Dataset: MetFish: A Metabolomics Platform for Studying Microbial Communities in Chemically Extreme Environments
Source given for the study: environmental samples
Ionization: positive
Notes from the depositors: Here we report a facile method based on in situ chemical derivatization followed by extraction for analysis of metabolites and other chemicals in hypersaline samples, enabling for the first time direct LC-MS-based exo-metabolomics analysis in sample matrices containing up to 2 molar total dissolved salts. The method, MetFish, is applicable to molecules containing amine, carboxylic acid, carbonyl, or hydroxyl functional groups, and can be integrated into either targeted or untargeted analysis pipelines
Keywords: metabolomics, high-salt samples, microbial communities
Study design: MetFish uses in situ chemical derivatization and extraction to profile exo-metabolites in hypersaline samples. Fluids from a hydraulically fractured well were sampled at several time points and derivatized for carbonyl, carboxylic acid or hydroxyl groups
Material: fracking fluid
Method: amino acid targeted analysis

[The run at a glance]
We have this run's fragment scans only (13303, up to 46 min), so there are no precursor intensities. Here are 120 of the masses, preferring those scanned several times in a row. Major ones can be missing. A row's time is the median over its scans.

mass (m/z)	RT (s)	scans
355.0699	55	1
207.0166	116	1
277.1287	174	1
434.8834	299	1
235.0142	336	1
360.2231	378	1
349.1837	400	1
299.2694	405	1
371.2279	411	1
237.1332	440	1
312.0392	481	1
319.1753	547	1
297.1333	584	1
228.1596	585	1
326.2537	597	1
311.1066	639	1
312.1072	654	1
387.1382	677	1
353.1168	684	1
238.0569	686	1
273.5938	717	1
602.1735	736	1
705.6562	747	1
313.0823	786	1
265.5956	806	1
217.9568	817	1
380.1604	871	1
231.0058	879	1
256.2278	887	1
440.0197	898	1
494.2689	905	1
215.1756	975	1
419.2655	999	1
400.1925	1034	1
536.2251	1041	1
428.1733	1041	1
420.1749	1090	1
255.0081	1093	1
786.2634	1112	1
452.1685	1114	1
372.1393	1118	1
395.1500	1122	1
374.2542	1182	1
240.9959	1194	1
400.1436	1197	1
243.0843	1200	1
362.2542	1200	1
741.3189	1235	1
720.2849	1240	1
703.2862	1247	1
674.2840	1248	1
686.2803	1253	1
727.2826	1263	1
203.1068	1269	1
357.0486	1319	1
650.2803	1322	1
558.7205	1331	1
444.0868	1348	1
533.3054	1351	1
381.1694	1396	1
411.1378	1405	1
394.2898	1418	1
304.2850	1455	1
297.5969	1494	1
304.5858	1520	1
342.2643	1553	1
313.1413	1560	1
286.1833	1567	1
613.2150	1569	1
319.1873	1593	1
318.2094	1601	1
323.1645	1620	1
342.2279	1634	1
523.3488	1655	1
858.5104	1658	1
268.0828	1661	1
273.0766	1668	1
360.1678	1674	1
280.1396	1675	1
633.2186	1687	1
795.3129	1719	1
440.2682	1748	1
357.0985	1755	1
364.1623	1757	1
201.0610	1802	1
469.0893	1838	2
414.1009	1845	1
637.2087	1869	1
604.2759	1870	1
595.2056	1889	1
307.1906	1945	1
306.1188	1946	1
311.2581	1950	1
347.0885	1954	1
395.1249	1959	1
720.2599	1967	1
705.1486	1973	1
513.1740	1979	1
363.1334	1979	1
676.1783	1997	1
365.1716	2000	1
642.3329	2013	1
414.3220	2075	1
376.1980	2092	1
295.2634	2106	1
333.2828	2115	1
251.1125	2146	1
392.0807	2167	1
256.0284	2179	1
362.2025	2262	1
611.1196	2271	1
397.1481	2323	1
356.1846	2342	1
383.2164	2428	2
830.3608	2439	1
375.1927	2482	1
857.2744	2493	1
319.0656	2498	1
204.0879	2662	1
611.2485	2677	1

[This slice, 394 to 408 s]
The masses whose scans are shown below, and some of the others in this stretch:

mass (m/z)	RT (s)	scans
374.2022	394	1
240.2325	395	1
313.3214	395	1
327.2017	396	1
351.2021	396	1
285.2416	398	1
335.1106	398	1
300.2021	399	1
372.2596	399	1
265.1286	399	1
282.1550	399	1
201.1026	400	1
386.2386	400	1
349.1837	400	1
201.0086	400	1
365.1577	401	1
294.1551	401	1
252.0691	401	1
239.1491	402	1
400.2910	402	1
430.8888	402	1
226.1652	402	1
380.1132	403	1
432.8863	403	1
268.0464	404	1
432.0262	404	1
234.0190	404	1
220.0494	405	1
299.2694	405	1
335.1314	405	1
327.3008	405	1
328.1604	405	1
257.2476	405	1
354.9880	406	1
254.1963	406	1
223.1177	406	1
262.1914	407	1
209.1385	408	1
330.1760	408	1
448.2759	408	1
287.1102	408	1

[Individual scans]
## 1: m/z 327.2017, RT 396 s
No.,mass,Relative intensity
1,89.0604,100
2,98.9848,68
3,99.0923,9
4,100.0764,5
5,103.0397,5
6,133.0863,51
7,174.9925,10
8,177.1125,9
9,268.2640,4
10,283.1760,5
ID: Likely heptaethylene glycol, OCCOCCOCCOCCOCCOCCOCCO (C14H30O8, [M+H]+). Likely class: Organooxygen compounds. This scan alone may not settle the call.
Possible structures for C14H30O8 [M+H]+ (probability):
89% heptaethylene glycol, OCCOCCOCCOCCOCCOCCOCCO
11% something else
Annotated peaks:
89.0604 C4H9O2+ (*CCOCCO)
103.0397 C4H7O3+
133.0863 C6H13O3+ (*CCOCCOCCO)
177.1125 C8H17O4+ (*CCOCCOCCOCCO)
283.1760 C12H27O7+ (loss of C2H4O)

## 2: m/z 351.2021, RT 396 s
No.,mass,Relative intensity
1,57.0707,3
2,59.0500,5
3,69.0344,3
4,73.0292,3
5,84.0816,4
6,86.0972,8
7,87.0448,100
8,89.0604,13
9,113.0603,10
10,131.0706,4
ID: Ion C16H31O8+, likely [M+H]+ of C16H30O8; structure open.
Annotated peaks:
59.0500 C3H7O+
87.0448 C4H7O2+
89.0604 C4H9O2+
113.0603 C6H9O2+
131.0706 C6H11O3+

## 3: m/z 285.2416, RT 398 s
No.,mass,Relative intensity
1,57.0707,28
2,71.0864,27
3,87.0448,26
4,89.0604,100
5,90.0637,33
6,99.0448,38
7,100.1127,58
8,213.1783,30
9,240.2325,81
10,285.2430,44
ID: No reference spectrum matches. No confident formula. Fragments with one fitting formula: 99.0448 C5H7O2+, 89.0604 C4H9O2+, 87.0448 C4H7O2+, 71.0864 C5H11+, 57.0707 C4H9+.

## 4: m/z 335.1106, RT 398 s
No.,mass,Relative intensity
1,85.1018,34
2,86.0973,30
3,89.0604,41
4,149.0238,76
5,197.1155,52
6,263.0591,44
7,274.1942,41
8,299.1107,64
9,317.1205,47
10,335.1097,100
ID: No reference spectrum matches. No confident formula. Fragments with one fitting formula: 89.0604 C4H9O2+, 86.0973 C5H12N+, 85.1018 C6H13+.

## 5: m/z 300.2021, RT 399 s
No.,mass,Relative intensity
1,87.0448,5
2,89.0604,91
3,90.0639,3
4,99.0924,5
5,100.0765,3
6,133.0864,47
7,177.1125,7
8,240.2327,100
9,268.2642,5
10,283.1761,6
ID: Composition C12H30NO7+; not identified further. Likely class: Organooxygen compounds.
Annotated peaks:
87.0448 C4H7O2+
89.0604 C4H9O2+
133.0864 C6H13O3+
283.1761 C12H27O7+ (loss of NH3)

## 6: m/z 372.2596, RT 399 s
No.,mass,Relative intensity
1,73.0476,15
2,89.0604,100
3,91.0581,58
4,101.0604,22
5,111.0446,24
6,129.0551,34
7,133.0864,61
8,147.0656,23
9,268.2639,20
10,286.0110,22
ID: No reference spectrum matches. No confident formula. Fragments with one fitting formula: 133.0864 C6H13O3+, 129.0551 C6H9O3+, 111.0446 C6H7O2+, 101.0604 C5H9O2+, 89.0604 C4H9O2+.

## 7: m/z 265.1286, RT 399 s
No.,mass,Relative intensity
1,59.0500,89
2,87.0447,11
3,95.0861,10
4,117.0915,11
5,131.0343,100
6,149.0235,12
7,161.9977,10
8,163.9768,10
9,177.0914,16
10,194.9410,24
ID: Tentative composition C11H21O7+.
Possible structures for C11H20O7 [M+H]+ (probability):
10% CC(O)COC(C)COC(C)COC(=O)C(=O)O (in silico)
90% something else
Annotated peaks:
59.0500 C3H7O+
87.0447 C4H7O2+
95.0861 C7H11+
117.0915 C6H13O2+
131.0343 C5H7O4+
149.0235 C8H5O3+

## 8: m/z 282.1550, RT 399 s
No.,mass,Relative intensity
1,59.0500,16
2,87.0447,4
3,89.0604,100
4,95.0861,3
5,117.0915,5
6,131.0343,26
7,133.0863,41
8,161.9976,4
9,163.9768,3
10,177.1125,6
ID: Composition C11H24NO7+; not identified further.
Annotated peaks:
59.0500 C3H7O+
87.0447 C4H7O2+
89.0604 C4H9O2+
117.0915 C6H13O2+
131.0343 C5H7O4+
133.0863 C6H13O3+
177.1125 C8H17O4+

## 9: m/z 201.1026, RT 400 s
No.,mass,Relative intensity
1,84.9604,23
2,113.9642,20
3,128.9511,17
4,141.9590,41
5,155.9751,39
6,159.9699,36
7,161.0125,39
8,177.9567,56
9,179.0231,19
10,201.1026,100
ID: Composition C12H13N2O+; not identified further. Much of the strong signal is not assigned to this ion.

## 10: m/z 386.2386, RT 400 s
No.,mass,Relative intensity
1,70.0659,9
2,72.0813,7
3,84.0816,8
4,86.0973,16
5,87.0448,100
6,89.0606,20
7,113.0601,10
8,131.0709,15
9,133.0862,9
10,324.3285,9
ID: Ion C16H36NO9+, likely [M+NH4]+ of C16H32O9; structure open.
Annotated peaks:
87.0448 C4H7O2+
89.0606 C4H9O2+
113.0601 C6H9O2+
131.0709 C6H11O3+
133.0862 C6H13O3+

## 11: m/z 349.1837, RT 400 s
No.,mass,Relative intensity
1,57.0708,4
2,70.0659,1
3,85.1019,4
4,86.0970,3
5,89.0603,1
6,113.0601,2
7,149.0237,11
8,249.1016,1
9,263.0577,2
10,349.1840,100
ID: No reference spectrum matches. No confident formula. Fragments with one fitting formula: 113.0601 C6H9O2+, 89.0603 C4H9O2+, 86.0970 C5H12N+, 85.1019 C6H13+, 70.0659 C4H8N+, 57.0708 C4H9+.

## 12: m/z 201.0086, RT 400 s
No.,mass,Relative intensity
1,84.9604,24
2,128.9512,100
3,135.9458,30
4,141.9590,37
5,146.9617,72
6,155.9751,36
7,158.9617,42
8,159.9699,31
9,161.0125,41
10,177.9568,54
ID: Reads as inorganic or metal-containing ion.

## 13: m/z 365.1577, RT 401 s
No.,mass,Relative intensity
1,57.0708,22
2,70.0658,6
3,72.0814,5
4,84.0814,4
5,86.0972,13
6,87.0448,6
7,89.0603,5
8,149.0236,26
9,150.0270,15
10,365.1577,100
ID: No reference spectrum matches. No confident formula. Fragments with one fitting formula: 89.0603 C4H9O2+, 87.0448 C4H7O2+, 86.0972 C5H12N+, 84.0814 C5H10N+, 72.0814 C4H10N+, 70.0658 C4H8N+, 57.0708 C4H9+.

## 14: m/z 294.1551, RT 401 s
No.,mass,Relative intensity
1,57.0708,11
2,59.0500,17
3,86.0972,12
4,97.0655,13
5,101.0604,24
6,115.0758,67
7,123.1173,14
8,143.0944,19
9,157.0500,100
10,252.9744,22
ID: Tentative composition C12H24NO7+.
Annotated peaks:
57.0708 C4H9+
59.0500 C3H7O+
86.0972 C5H12N+
97.0655 C6H9O+
101.0604 C5H9O2+
115.0758 C6H11O2+
123.1173 C9H15+
157.0500 C7H9O4+

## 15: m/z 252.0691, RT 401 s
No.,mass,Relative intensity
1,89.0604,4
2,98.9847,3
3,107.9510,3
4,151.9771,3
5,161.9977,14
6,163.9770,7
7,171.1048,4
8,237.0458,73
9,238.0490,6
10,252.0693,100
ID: Ion C12H14NO3S+, likely [M+H]+ of C12H13NO3S; structure open. Likely class: Naphthalenes.
Possible structures for C12H13NO3S [M+H]+ (probability):
50% Dansyl acid, CN(C)c1cccc2c(S(=O)(=O)O)cccc12
4% 5-(dimethylamino)-2-naphthalenesulfonic acid, CN(C)c1cccc2cc(S(=O)(=O)O)ccc12
46% something else
Annotated peaks:
237.0458 C11H11NO3S+•
252.0693 C12H14NO3S+ precursor

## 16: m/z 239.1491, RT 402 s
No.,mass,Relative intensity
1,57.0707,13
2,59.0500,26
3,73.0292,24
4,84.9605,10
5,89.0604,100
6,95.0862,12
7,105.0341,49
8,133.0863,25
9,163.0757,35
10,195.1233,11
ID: [M+H]+ of C10H22O6; best candidate, uncertain: pentaethylene glycol, OCCOCCOCCOCCOCCO. Likely class: Organooxygen compounds.
Possible structures for C10H22O6 [M+H]+ (probability):
62% pentaethylene glycol, OCCOCCOCCOCCOCCO
38% something else
Annotated peaks:
57.0707 C4H9+
59.0500 C3H7O+
73.0292 C3H5O2+
89.0604 C4H9O2+
95.0862 C7H11+
105.0341 C7H5O+
133.0863 C6H13O3+
195.1233 C8H19O5+ (loss of C2H4O)

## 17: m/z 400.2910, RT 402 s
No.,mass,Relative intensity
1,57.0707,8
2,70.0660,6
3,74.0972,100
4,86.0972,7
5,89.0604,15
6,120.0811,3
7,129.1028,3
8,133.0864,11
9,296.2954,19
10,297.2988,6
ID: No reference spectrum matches. No confident formula. Fragments with one fitting formula: 133.0864 C6H13O3+, 89.0604 C4H9O2+, 86.0972 C5H12N+, 74.0972 C4H12N+, 70.0660 C4H8N+, 57.0707 C4H9+.

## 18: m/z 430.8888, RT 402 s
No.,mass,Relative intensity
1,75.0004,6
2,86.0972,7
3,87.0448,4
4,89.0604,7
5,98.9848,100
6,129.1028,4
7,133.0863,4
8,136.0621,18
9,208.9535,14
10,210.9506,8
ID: Reads as inorganic or metal-containing ion.

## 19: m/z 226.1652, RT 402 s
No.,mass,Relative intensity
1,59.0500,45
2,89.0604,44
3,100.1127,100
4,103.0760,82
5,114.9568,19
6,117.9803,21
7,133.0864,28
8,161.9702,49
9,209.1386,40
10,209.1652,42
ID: Tentative composition C9H24NO5+.
Annotated peaks:
59.0500 C3H7O+
89.0604 C4H9O2+
103.0760 C5H11O2+
133.0864 C6H13O3+
209.1386 C9H21O5+ (loss of NH3)

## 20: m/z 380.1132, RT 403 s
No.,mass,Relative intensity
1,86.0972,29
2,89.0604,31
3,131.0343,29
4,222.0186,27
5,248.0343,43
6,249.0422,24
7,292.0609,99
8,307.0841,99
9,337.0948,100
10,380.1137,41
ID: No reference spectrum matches. Tentative formulas, best first: C13H22N3O8S+, score 0.13. Fragments with one fitting formula: 89.0604 C4H9O2+, 86.0972 C5H12N+.

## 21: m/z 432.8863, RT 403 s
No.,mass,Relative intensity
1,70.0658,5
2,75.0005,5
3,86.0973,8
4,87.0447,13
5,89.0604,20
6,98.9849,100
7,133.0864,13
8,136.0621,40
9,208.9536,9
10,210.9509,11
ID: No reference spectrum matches. No confident formula. Fragments with one fitting formula: 133.0864 C6H13O3+, 89.0604 C4H9O2+, 87.0447 C4H7O2+, 86.0973 C5H12N+, 70.0658 C4H8N+.

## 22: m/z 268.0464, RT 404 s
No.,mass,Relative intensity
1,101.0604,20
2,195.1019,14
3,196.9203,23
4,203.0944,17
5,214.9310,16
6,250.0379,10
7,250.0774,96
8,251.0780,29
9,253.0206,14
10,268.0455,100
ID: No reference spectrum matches. No confident formula.

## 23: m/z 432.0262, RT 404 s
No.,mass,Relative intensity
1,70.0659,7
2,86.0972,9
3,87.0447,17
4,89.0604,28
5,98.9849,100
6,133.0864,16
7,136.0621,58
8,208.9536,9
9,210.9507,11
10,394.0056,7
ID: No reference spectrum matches. No confident formula. Fragments with one fitting formula: 133.0864 C6H13O3+, 89.0604 C4H9O2+, 87.0447 C4H7O2+, 86.0972 C5H12N+, 70.0659 C4H8N+.

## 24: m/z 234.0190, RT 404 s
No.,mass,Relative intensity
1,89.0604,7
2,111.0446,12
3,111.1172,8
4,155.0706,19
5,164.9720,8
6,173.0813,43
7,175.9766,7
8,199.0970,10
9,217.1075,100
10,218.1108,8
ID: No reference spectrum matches. No confident formula.

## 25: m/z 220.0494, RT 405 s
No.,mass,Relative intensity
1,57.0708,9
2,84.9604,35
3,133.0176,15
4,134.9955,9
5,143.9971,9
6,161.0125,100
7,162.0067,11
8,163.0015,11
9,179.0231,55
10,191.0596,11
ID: Likely calcium adduct ion: CaC7H13N2O2Na+.

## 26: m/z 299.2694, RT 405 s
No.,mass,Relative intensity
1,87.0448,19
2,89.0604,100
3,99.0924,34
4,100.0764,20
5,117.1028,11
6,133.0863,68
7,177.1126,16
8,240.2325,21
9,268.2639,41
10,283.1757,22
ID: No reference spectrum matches. No confident formula. Fragments with one fitting formula: 117.1028 C5H13N2O+, 100.0764 C5H10NO+, 99.0924 C5H11N2+, 89.0604 C4H9O2+, 87.0448 C4H7O2+.

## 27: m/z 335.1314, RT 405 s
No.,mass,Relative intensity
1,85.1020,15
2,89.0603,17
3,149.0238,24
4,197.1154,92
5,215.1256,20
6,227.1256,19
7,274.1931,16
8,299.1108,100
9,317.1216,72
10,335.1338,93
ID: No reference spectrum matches. No confident formula. Neutral losses: H2O to 317.1216, 2 H2O to 299.1108. Fragments with one fitting formula: 89.0603 C4H9O2+, 85.1020 C6H13+.

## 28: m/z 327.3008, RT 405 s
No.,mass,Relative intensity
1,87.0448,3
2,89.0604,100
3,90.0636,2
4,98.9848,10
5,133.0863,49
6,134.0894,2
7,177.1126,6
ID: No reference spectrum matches. No confident formula. Fragments with one fitting formula: 89.0604 C4H9O2+.

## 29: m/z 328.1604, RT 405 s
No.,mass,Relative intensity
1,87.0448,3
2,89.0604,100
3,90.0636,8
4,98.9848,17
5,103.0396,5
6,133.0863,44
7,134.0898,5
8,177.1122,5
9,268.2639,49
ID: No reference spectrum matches. No confident formula. Fragments with one fitting formula: 103.0396 C4H7O3+, 89.0604 C4H9O2+.

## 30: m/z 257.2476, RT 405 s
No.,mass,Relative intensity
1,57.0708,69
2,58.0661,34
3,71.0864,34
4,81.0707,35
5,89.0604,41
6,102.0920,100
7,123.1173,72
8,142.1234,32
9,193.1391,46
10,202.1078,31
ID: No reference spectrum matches. No confident formula. Fragments with one fitting formula: 89.0604 C4H9O2+, 71.0864 C5H11+, 57.0708 C4H9+.

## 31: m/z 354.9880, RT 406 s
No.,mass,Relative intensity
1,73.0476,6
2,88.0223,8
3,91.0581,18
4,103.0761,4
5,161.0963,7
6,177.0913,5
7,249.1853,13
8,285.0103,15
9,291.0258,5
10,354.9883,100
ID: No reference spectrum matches. No confident formula. Fragments with one fitting formula: 103.0761 C5H11O2+.

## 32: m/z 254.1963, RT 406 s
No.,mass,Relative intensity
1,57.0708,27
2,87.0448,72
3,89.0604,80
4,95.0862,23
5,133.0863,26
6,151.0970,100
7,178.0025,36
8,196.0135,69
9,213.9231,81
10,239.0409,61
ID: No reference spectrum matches. No confident formula. Fragments with one fitting formula: 95.0862 C7H11+, 57.0708 C4H9+.

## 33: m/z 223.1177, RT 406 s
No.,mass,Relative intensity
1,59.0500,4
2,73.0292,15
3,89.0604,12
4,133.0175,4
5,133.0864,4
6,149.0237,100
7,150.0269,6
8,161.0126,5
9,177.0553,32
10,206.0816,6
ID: Tentative composition C9H19O6+. This spectrum alone may not be enough to confirm it. Much of the strong signal is not assigned to this ion.

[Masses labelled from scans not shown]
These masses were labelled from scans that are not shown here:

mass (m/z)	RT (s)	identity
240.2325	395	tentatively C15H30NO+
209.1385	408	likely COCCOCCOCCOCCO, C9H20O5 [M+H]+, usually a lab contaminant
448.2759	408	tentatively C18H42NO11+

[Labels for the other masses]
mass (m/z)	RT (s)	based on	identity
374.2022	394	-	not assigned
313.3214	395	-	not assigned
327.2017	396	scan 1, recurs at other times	likely heptaethylene glycol, C14H30O8 [M+H]+, usually a lab contaminant (perhaps background, or a peak's tail)
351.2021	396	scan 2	probably C16H30O8 [M+H]+
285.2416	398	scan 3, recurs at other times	not assigned (perhaps background, or a peak's tail)
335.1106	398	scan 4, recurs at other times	not assigned (perhaps background, or a peak's tail)
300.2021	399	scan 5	C12H30NO7+
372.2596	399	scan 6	not assigned
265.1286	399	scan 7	tentatively C11H21O7+
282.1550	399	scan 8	C11H24NO7+
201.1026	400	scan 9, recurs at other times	probably C12H13N2O+ (the spectrum may be mixed) (perhaps background, or a peak's tail)
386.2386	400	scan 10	probably C16H32O9 [M+NH4]+
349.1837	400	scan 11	not assigned
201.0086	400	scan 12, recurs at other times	probably an inorganic or metal-containing ion (perhaps background, or a peak's tail)
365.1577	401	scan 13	not assigned
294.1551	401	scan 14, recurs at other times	tentatively C12H24NO7+ (perhaps background, or a peak's tail)
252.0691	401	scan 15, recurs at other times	probably C12H13NO3S [M+H]+ (perhaps background, or a peak's tail)
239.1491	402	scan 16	tentatively pentaethylene glycol, C10H22O6 [M+H]+, usually a lab contaminant
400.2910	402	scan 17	not assigned
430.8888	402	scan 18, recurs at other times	probably an inorganic or metal-containing ion (perhaps background, or a peak's tail)
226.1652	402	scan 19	tentatively C9H24NO5+
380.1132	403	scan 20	not assigned
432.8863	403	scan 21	not assigned
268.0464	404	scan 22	not assigned
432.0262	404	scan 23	not assigned
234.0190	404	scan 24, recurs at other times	not assigned (perhaps background, or a peak's tail)
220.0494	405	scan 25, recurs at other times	probably a calcium adduct ion (perhaps background, or a peak's tail)
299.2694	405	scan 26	not assigned
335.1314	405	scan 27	not assigned
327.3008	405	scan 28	not assigned
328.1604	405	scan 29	not assigned
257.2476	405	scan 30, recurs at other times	not assigned (perhaps background, or a peak's tail)
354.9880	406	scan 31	not assigned
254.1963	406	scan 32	not assigned
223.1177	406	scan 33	tentatively C9H19O6+ (the spectrum may be mixed)
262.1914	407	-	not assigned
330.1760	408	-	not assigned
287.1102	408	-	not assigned